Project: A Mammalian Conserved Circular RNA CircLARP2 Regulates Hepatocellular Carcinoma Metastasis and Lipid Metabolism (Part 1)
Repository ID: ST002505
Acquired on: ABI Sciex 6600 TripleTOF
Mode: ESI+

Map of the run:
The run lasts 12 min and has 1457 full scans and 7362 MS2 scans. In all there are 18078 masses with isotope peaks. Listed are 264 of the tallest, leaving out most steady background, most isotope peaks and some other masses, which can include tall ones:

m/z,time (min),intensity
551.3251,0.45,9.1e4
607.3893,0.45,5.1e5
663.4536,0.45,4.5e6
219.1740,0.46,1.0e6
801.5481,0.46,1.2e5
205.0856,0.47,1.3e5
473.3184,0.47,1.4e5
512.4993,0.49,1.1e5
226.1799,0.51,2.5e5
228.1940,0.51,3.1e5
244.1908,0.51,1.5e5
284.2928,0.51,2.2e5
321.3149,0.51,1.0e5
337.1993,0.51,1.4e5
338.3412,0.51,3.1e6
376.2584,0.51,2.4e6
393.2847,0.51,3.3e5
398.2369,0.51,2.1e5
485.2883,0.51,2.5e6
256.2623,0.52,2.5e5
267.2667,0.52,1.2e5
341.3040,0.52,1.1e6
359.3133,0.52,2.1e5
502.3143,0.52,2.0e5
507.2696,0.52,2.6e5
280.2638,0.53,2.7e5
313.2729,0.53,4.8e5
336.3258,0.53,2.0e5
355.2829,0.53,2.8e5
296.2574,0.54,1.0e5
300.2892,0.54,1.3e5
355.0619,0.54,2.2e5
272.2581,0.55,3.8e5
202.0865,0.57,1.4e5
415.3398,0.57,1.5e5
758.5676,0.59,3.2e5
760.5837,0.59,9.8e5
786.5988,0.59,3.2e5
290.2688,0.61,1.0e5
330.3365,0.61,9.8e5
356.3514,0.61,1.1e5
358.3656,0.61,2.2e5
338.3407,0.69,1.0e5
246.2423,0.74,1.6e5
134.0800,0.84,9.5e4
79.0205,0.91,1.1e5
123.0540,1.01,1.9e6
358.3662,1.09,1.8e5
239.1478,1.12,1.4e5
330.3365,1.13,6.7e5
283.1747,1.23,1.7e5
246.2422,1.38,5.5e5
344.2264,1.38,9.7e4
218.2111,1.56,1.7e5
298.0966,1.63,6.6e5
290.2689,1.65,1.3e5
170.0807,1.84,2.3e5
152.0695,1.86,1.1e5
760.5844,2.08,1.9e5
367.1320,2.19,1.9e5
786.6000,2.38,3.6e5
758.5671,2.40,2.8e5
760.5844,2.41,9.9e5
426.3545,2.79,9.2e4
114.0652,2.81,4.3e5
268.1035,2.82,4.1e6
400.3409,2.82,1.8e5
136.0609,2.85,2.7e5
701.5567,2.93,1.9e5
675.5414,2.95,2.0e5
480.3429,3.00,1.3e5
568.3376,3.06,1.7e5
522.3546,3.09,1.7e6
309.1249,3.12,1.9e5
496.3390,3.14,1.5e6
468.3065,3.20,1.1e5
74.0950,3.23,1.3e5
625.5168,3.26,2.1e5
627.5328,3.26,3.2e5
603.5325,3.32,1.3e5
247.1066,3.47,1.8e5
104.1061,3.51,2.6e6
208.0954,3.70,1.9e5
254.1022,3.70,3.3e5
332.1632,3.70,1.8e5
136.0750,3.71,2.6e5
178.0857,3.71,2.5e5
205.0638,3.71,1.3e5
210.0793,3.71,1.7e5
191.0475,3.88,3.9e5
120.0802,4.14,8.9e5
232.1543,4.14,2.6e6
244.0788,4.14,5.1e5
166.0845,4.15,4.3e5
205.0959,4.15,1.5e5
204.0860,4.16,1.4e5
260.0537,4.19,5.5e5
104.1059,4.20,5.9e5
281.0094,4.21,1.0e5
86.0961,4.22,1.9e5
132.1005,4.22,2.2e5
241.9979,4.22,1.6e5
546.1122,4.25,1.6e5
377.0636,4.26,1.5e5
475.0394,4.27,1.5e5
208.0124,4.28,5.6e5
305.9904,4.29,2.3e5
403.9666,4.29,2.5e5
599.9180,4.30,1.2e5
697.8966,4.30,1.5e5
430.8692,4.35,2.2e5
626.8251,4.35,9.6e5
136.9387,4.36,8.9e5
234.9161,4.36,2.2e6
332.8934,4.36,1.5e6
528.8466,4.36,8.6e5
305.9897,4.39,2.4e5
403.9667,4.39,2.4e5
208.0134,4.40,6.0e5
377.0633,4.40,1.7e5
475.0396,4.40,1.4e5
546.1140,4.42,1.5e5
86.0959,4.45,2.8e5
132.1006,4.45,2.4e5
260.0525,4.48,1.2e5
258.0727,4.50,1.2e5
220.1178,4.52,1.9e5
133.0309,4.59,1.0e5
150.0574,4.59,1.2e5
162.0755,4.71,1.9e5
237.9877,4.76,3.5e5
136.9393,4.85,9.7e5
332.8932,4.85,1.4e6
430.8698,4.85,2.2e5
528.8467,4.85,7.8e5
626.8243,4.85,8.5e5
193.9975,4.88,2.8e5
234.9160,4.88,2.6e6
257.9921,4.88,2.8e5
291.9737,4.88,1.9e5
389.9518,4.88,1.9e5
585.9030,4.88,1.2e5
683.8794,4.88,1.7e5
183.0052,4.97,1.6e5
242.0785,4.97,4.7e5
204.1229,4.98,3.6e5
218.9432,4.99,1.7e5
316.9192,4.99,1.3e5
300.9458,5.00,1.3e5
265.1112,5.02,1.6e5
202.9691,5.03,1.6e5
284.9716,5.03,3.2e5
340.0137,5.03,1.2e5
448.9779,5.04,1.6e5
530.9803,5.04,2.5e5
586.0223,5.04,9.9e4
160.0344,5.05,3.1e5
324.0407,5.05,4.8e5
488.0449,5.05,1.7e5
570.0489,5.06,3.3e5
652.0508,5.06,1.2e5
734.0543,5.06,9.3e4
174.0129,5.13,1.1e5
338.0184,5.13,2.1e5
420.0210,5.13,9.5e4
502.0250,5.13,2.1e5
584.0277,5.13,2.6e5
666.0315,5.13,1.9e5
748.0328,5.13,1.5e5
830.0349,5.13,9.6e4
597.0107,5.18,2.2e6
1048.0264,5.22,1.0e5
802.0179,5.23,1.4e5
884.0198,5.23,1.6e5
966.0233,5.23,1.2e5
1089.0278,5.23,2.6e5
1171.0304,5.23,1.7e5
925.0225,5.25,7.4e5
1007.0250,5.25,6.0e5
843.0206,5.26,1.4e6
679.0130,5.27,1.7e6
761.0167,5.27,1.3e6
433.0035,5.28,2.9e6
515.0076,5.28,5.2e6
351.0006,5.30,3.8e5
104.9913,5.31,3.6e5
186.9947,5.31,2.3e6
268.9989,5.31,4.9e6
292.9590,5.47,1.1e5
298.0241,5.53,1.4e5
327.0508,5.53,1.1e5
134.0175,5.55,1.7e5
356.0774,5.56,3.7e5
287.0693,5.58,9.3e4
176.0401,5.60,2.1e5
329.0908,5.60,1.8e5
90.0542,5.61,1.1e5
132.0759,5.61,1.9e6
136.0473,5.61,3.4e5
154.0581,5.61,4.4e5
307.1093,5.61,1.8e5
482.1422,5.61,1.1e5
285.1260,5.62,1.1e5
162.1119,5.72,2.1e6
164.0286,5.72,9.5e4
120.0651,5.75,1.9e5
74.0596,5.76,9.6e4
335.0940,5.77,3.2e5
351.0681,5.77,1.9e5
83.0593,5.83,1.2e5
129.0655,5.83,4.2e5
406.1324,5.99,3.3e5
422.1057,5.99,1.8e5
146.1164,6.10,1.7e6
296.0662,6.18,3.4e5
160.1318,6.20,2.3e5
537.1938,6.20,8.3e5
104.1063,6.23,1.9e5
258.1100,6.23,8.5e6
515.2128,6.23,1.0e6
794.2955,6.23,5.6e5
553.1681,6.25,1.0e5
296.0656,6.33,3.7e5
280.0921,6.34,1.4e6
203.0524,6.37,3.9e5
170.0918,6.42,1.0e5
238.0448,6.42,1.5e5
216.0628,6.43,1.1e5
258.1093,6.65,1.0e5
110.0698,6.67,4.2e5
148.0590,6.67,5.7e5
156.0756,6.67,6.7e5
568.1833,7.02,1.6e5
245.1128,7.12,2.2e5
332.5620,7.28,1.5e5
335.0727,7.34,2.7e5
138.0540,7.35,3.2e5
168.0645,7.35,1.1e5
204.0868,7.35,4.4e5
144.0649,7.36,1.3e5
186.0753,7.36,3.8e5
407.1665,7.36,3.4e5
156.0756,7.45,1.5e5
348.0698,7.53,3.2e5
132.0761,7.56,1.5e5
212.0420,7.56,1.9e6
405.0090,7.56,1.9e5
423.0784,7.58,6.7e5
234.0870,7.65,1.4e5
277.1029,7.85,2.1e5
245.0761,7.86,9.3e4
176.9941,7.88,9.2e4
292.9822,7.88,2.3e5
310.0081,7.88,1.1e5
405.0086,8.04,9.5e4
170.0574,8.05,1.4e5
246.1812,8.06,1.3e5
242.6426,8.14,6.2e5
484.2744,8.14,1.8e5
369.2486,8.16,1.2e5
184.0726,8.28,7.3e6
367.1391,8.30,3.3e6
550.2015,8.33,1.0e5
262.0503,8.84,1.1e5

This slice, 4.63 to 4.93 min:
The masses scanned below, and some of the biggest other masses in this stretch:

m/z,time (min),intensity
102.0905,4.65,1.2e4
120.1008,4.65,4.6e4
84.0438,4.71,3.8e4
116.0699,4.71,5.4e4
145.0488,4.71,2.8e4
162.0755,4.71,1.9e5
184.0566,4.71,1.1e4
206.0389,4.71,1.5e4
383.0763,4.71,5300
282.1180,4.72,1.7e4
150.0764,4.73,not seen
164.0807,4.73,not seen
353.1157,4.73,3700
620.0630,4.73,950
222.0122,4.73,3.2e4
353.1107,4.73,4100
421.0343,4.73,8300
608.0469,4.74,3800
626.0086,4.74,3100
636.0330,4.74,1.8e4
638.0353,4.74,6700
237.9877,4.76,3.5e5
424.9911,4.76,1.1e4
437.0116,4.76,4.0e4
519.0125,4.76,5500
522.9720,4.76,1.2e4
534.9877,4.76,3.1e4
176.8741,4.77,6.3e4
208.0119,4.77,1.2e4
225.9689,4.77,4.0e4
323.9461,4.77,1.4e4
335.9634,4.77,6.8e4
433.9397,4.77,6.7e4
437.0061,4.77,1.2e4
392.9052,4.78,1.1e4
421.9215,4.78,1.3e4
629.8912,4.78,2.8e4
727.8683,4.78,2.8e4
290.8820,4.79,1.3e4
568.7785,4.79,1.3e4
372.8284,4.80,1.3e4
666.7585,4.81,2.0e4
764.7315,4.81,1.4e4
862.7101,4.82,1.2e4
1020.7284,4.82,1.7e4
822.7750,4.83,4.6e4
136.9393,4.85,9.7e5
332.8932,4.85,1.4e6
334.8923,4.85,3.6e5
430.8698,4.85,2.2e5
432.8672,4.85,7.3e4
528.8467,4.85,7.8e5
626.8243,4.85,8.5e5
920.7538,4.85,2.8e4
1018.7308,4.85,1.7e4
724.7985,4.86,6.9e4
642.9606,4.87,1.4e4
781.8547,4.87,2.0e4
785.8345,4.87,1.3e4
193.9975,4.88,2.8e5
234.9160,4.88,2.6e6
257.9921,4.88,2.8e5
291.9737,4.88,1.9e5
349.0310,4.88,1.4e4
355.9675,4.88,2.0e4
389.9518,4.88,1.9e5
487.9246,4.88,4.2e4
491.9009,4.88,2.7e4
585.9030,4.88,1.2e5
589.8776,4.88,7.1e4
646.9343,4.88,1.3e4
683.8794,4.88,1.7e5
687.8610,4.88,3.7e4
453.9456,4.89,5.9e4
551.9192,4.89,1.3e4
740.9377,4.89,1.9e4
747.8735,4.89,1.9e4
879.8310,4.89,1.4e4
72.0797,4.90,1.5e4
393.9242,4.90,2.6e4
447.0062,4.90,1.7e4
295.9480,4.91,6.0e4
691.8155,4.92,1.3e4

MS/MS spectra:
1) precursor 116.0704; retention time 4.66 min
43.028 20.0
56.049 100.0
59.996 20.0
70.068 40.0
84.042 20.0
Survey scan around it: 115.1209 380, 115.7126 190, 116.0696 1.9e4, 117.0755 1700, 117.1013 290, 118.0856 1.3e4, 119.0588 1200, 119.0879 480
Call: Likely formula C5H9NO2 ([M+H]+, ion C5H10NO2+). Class: Carboxylic acids and derivatives.
Peak formulas, by exact mass: 56.049 = C3H6N+ (C2H4O2 lost)

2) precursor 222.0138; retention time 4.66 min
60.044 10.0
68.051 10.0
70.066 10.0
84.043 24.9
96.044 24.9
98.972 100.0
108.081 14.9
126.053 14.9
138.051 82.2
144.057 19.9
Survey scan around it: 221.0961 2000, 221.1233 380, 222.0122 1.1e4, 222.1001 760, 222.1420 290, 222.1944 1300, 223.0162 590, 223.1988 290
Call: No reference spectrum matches. Formula: undetermined. Small ions: 60.044 C2H6NO+.

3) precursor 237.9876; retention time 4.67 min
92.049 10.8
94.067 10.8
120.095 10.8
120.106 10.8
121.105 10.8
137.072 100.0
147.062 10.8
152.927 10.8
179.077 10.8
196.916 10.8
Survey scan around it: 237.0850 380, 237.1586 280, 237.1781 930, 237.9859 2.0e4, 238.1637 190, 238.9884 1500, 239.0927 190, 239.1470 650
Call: Likely inorganic or metal-containing ion. This scan alone may not settle the call.

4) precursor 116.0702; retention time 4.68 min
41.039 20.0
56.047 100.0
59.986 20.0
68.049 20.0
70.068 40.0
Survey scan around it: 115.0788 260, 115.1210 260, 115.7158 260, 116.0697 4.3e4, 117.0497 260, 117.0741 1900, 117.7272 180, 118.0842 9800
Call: Composition C5H10NO2+; not identified further. This scan alone may not settle the call. Much of the strong signal is not assigned to this ion.

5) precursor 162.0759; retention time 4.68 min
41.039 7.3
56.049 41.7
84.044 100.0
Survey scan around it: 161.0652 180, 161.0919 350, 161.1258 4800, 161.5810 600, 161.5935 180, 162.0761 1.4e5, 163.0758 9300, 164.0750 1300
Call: Composition C6H12NO4+; not identified further. Class: Carboxylic acids and derivatives.
Peak formulas, by exact mass: 84.044 = C4H6NO+ (C2H6O3 lost) | 56.049 = C3H6N+ (C3H6O4 lost) | 41.039 = C3H5+ (C3H7NO4 lost)

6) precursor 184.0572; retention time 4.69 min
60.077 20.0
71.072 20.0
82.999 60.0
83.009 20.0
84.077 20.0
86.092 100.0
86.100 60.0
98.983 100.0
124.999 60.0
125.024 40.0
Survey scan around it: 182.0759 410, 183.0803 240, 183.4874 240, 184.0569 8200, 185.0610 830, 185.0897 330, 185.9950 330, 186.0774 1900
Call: Appears at about the same time as scan 5, and the two masses fit one molecule, C6H11NO4, as [M+H]+ there and [M+Na]+ here. The ion is then C6H11NNaO4+.

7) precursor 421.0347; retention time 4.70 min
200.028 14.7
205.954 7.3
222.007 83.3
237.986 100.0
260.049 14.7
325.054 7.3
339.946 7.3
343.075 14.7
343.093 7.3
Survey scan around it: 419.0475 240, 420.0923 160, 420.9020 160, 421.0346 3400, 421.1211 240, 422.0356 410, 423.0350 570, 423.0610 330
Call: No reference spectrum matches. Ranked ion formulas (unconfirmed): C12H18N2NaO9S2+, score 0.44.

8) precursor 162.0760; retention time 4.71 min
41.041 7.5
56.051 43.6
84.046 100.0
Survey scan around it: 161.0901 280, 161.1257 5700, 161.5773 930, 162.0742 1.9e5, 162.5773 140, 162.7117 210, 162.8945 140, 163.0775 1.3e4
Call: Composition C6H12NO4+; not identified further. Class: Carboxylic acids and derivatives.
Peak formulas, by exact mass: 84.046 = C4H6NO+ (C2H6O3 lost) | 56.051 = C3H6N+ (C3H6O4 lost)

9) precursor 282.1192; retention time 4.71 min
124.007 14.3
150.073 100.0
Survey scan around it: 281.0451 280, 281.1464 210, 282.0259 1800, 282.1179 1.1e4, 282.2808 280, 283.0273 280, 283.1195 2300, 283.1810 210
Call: Composition C11H16N5O4+; not identified further. This scan alone may not settle the call. Much of the strong signal is not assigned to this ion.

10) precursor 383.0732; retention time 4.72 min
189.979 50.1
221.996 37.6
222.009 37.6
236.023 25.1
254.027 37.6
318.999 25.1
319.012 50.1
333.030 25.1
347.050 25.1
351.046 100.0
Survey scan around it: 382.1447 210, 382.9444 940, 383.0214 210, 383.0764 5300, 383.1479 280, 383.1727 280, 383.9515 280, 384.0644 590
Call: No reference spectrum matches. Formula: undetermined. Precursor loses CH4O to 351.046, 2 H2O to 347.050.

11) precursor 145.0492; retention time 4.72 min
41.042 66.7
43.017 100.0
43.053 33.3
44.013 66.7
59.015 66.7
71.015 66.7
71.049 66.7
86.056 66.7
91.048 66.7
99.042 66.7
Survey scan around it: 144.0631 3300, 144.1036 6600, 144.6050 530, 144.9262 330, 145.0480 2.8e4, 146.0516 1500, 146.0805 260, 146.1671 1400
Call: Composition C6H9O4+; not identified further. Much of the strong signal is not assigned to this ion.

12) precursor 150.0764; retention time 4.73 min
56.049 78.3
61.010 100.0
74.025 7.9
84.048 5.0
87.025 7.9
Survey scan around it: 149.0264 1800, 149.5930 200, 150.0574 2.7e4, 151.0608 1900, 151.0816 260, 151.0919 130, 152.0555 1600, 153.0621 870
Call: Likely formula C5H11NO4 ([M+H]+, ion C5H12NO4+). Much of the strong signal is not assigned to this ion.

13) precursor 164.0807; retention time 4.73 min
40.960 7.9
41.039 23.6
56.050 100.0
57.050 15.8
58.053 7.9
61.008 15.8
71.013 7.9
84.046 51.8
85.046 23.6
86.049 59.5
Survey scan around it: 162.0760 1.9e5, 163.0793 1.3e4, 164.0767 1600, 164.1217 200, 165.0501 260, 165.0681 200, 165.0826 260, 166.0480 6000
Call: Tentative composition C6H12NO4+. What was isolated is the M+2 isotope of that ion.

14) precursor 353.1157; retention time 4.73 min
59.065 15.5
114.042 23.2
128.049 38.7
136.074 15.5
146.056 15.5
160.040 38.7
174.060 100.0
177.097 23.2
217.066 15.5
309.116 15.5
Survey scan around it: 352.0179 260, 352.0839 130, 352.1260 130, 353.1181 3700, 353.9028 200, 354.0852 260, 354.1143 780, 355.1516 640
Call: Tentative composition C16H21N2O5S+. The call may need more than this one scan.
Peak formulas, by exact mass: 174.060 = C7H12NO2S+ (C9H9NO3 lost) | 160.040 = C9H6NO2+ (C7H15NO3S lost) | 128.049 = C9H6N+
Candidates for C16H20N2O5S [M+H]+, with the chance of each: Benzylpenicilloic acid, CC1(C)SC(C(NC(=O)Cc2ccccc2)C(=O)O)NC1C(=O)O 0.15 | CC1(C)C(C(=O)O)N2C(=O)C(NC(=O)Cc3ccccc3)C2[SH]1O 0.06 | not listed 0.79

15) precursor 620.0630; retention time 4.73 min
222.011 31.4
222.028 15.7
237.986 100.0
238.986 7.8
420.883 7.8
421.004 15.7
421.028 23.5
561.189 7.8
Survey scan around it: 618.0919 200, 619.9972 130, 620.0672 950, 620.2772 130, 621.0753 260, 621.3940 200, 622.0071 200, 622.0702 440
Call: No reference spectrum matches. Formula: undetermined.

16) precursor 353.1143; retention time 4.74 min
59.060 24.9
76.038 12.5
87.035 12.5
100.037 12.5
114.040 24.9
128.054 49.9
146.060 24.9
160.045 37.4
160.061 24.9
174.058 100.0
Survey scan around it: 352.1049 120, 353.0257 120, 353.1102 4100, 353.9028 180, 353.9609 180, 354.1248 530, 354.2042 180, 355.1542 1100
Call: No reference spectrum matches. Formula: undetermined. Small ions: 76.038 C2H6NO2+, 59.060 C2H7N2+.

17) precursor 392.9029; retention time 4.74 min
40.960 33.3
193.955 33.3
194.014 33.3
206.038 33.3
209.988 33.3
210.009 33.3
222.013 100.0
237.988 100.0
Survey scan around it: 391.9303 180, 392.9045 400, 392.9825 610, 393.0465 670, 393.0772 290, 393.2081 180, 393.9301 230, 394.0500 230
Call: Likely inorganic or metal-containing ion. This scan alone may not settle the call. The spectrum may be mixed.

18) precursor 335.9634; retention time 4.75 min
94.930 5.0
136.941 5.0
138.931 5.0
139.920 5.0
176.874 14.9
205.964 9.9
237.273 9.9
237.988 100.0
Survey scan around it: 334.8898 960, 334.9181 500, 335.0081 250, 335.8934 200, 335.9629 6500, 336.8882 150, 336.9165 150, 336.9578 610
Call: Likely inorganic or metal-containing ion. This scan alone may not settle the call.

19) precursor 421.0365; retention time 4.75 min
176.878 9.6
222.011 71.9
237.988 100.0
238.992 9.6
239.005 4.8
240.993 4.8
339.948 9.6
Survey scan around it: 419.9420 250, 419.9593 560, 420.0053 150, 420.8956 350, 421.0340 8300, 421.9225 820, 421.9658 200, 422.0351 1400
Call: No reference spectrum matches. Ranked ion formulas (unconfirmed): C14H17N2O9S2+, score 0.11.

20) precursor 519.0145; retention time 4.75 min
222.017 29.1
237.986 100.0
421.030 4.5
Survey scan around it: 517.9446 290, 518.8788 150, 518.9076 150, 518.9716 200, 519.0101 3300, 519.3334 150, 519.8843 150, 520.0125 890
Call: Likely inorganic or metal-containing ion.

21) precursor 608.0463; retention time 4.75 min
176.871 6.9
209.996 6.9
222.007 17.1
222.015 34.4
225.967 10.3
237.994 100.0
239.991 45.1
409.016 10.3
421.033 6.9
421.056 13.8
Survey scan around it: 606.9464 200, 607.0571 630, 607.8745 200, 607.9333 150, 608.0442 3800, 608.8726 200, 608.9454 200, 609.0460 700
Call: Likely inorganic or metal-containing ion. This scan alone may not settle the call.

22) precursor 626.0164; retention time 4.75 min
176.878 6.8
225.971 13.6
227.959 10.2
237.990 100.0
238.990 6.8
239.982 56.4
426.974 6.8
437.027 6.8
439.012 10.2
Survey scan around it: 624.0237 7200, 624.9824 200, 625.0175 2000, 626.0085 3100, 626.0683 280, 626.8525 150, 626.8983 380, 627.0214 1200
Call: Likely inorganic or metal-containing ion. This scan alone may not settle the call.

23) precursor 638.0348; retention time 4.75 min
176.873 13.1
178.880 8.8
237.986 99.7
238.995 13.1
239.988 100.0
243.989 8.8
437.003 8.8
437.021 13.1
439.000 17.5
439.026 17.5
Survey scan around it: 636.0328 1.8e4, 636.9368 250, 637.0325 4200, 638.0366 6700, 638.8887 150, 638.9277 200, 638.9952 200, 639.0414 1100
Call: Likely inorganic or metal-containing ion.

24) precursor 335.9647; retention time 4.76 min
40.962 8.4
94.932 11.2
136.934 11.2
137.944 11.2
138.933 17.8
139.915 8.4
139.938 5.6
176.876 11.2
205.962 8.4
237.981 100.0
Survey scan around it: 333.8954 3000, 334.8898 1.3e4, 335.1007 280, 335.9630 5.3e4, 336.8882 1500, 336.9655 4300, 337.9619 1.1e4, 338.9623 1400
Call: Likely inorganic or metal-containing ion.

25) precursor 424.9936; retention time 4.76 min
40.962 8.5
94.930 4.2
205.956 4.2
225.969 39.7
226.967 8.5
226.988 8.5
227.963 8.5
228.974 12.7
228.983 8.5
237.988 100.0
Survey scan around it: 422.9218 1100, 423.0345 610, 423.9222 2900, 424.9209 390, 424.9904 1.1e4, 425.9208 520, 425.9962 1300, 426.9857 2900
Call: Likely inorganic or metal-containing ion.

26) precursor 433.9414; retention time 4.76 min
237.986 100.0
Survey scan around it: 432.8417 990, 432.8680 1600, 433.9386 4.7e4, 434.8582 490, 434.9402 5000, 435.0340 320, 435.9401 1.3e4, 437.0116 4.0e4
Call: Likely inorganic or metal-containing ion. This scan alone may not settle the call.

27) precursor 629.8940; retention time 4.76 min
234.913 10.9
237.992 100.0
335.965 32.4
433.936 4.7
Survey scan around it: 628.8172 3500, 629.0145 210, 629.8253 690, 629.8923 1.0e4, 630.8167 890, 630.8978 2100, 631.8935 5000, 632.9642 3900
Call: Likely inorganic or metal-containing ion.

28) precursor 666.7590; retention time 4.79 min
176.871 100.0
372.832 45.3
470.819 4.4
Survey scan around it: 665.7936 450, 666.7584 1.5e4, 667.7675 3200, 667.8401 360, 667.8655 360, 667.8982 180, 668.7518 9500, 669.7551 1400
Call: Likely inorganic or metal-containing ion.

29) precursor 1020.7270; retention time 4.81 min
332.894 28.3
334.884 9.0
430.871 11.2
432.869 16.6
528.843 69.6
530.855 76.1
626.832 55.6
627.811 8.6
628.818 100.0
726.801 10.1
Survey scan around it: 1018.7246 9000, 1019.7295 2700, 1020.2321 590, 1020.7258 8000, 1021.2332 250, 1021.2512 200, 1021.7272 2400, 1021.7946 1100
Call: Likely salt cluster ion: C11H6O20F15P2Na6K2+.

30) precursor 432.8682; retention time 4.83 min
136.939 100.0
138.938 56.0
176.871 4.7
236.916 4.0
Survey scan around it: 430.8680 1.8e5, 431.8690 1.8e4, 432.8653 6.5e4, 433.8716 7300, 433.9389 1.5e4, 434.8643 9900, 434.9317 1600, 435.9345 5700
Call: Likely inorganic or metal-containing ion.

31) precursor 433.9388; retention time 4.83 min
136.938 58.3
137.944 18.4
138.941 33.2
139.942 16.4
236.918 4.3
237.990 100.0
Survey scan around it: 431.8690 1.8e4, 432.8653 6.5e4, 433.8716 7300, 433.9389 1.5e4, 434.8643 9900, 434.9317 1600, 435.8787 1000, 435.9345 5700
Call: Likely inorganic or metal-containing ion.

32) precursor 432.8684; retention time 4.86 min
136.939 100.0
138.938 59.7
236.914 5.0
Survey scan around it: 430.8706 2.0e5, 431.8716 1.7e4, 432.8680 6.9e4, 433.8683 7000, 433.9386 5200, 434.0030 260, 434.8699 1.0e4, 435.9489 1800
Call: Likely inorganic or metal-containing ion.

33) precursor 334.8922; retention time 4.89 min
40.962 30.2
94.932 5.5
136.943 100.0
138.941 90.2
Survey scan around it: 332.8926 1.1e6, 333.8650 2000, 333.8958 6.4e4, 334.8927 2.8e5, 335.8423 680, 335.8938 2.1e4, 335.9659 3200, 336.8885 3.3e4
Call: Likely inorganic or metal-containing ion.

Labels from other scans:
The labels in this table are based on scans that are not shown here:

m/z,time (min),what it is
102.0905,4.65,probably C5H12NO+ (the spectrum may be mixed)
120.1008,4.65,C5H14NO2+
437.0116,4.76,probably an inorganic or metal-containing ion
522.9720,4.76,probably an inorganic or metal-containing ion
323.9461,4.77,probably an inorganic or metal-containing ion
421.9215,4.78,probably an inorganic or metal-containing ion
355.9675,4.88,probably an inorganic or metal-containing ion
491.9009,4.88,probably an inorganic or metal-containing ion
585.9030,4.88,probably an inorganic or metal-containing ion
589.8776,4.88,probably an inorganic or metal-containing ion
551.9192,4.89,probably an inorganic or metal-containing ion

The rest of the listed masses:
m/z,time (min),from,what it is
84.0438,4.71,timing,probably an in-source fragment of the molecule that gives 162.0755 (C6H11NO4)
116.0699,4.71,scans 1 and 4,probably C5H9NO2 [M+H]+
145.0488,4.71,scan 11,probably C6H9O4+ (the spectrum may be mixed)
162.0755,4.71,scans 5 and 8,"C6H12NO4+, which with 184.0566, 206.0389 and 84.0438 fits [M+H]+ of C6H11NO4"
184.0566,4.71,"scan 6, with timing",probably [M+Na]+ of the molecule that gives 162.0755 (C6H11NO4)
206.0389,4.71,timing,probably [M+2Na-H]+ of the molecule that gives 162.0755 (C6H11NO4)
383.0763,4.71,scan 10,unknown
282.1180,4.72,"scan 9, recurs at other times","probably C11H16N5O4+ (the spectrum may be mixed) (perhaps background, or a peak's tail)"
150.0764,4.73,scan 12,"probably C5H11NO4 [M+H]+ (the spectrum may be mixed) (not in the survey scan, so doubtful)"
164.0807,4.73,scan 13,"perhaps an isotope peak of C6H12NO4+ (not in the survey scan, so doubtful)"
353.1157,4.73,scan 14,tentatively C16H21N2O5S+
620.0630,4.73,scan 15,unknown
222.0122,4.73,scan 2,unknown
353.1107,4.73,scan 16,unknown
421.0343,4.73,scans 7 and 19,unknown
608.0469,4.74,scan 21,probably an inorganic or metal-containing ion
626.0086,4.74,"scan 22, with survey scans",probably an isotope peak of 624.0123
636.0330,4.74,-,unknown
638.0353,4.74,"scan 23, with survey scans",probably an isotope peak of 636.0330
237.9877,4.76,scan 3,probably an inorganic or metal-containing ion
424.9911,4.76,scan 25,probably an inorganic or metal-containing ion
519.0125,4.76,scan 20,probably an inorganic or metal-containing ion
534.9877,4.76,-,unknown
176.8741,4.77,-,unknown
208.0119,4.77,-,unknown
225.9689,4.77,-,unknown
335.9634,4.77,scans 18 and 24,probably an inorganic or metal-containing ion
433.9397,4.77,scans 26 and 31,probably an inorganic or metal-containing ion
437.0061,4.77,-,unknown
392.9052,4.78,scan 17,probably an inorganic or metal-containing ion
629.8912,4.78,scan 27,probably an inorganic or metal-containing ion
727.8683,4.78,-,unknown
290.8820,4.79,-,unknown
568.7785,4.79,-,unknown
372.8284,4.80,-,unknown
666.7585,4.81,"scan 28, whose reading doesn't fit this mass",unknown
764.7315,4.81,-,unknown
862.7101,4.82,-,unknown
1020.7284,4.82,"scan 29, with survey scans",probably an isotope peak of 1018.7308
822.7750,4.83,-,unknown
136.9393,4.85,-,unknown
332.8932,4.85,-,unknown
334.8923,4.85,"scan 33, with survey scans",probably an isotope peak of 332.8932
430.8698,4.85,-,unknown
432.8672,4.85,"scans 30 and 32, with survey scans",probably an isotope peak of 430.8698
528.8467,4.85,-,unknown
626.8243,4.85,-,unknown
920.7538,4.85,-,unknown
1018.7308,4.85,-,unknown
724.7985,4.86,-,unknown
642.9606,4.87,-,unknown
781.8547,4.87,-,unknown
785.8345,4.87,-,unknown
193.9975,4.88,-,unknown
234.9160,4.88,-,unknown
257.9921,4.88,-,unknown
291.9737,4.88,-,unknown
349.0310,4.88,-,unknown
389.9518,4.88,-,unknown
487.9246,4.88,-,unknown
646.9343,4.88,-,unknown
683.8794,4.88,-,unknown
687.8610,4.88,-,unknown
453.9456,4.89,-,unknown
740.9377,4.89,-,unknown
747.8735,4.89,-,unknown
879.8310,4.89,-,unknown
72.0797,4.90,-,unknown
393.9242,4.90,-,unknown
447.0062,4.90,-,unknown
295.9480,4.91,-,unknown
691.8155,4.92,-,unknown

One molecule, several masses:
- At 4.71 min, 4 masses probably come from one molecule, C6H11NO4: 162.0755 [M+H]+, 184.0566 [M+Na]+, 206.0389 [M+2Na-H]+ and 84.0438 fragment.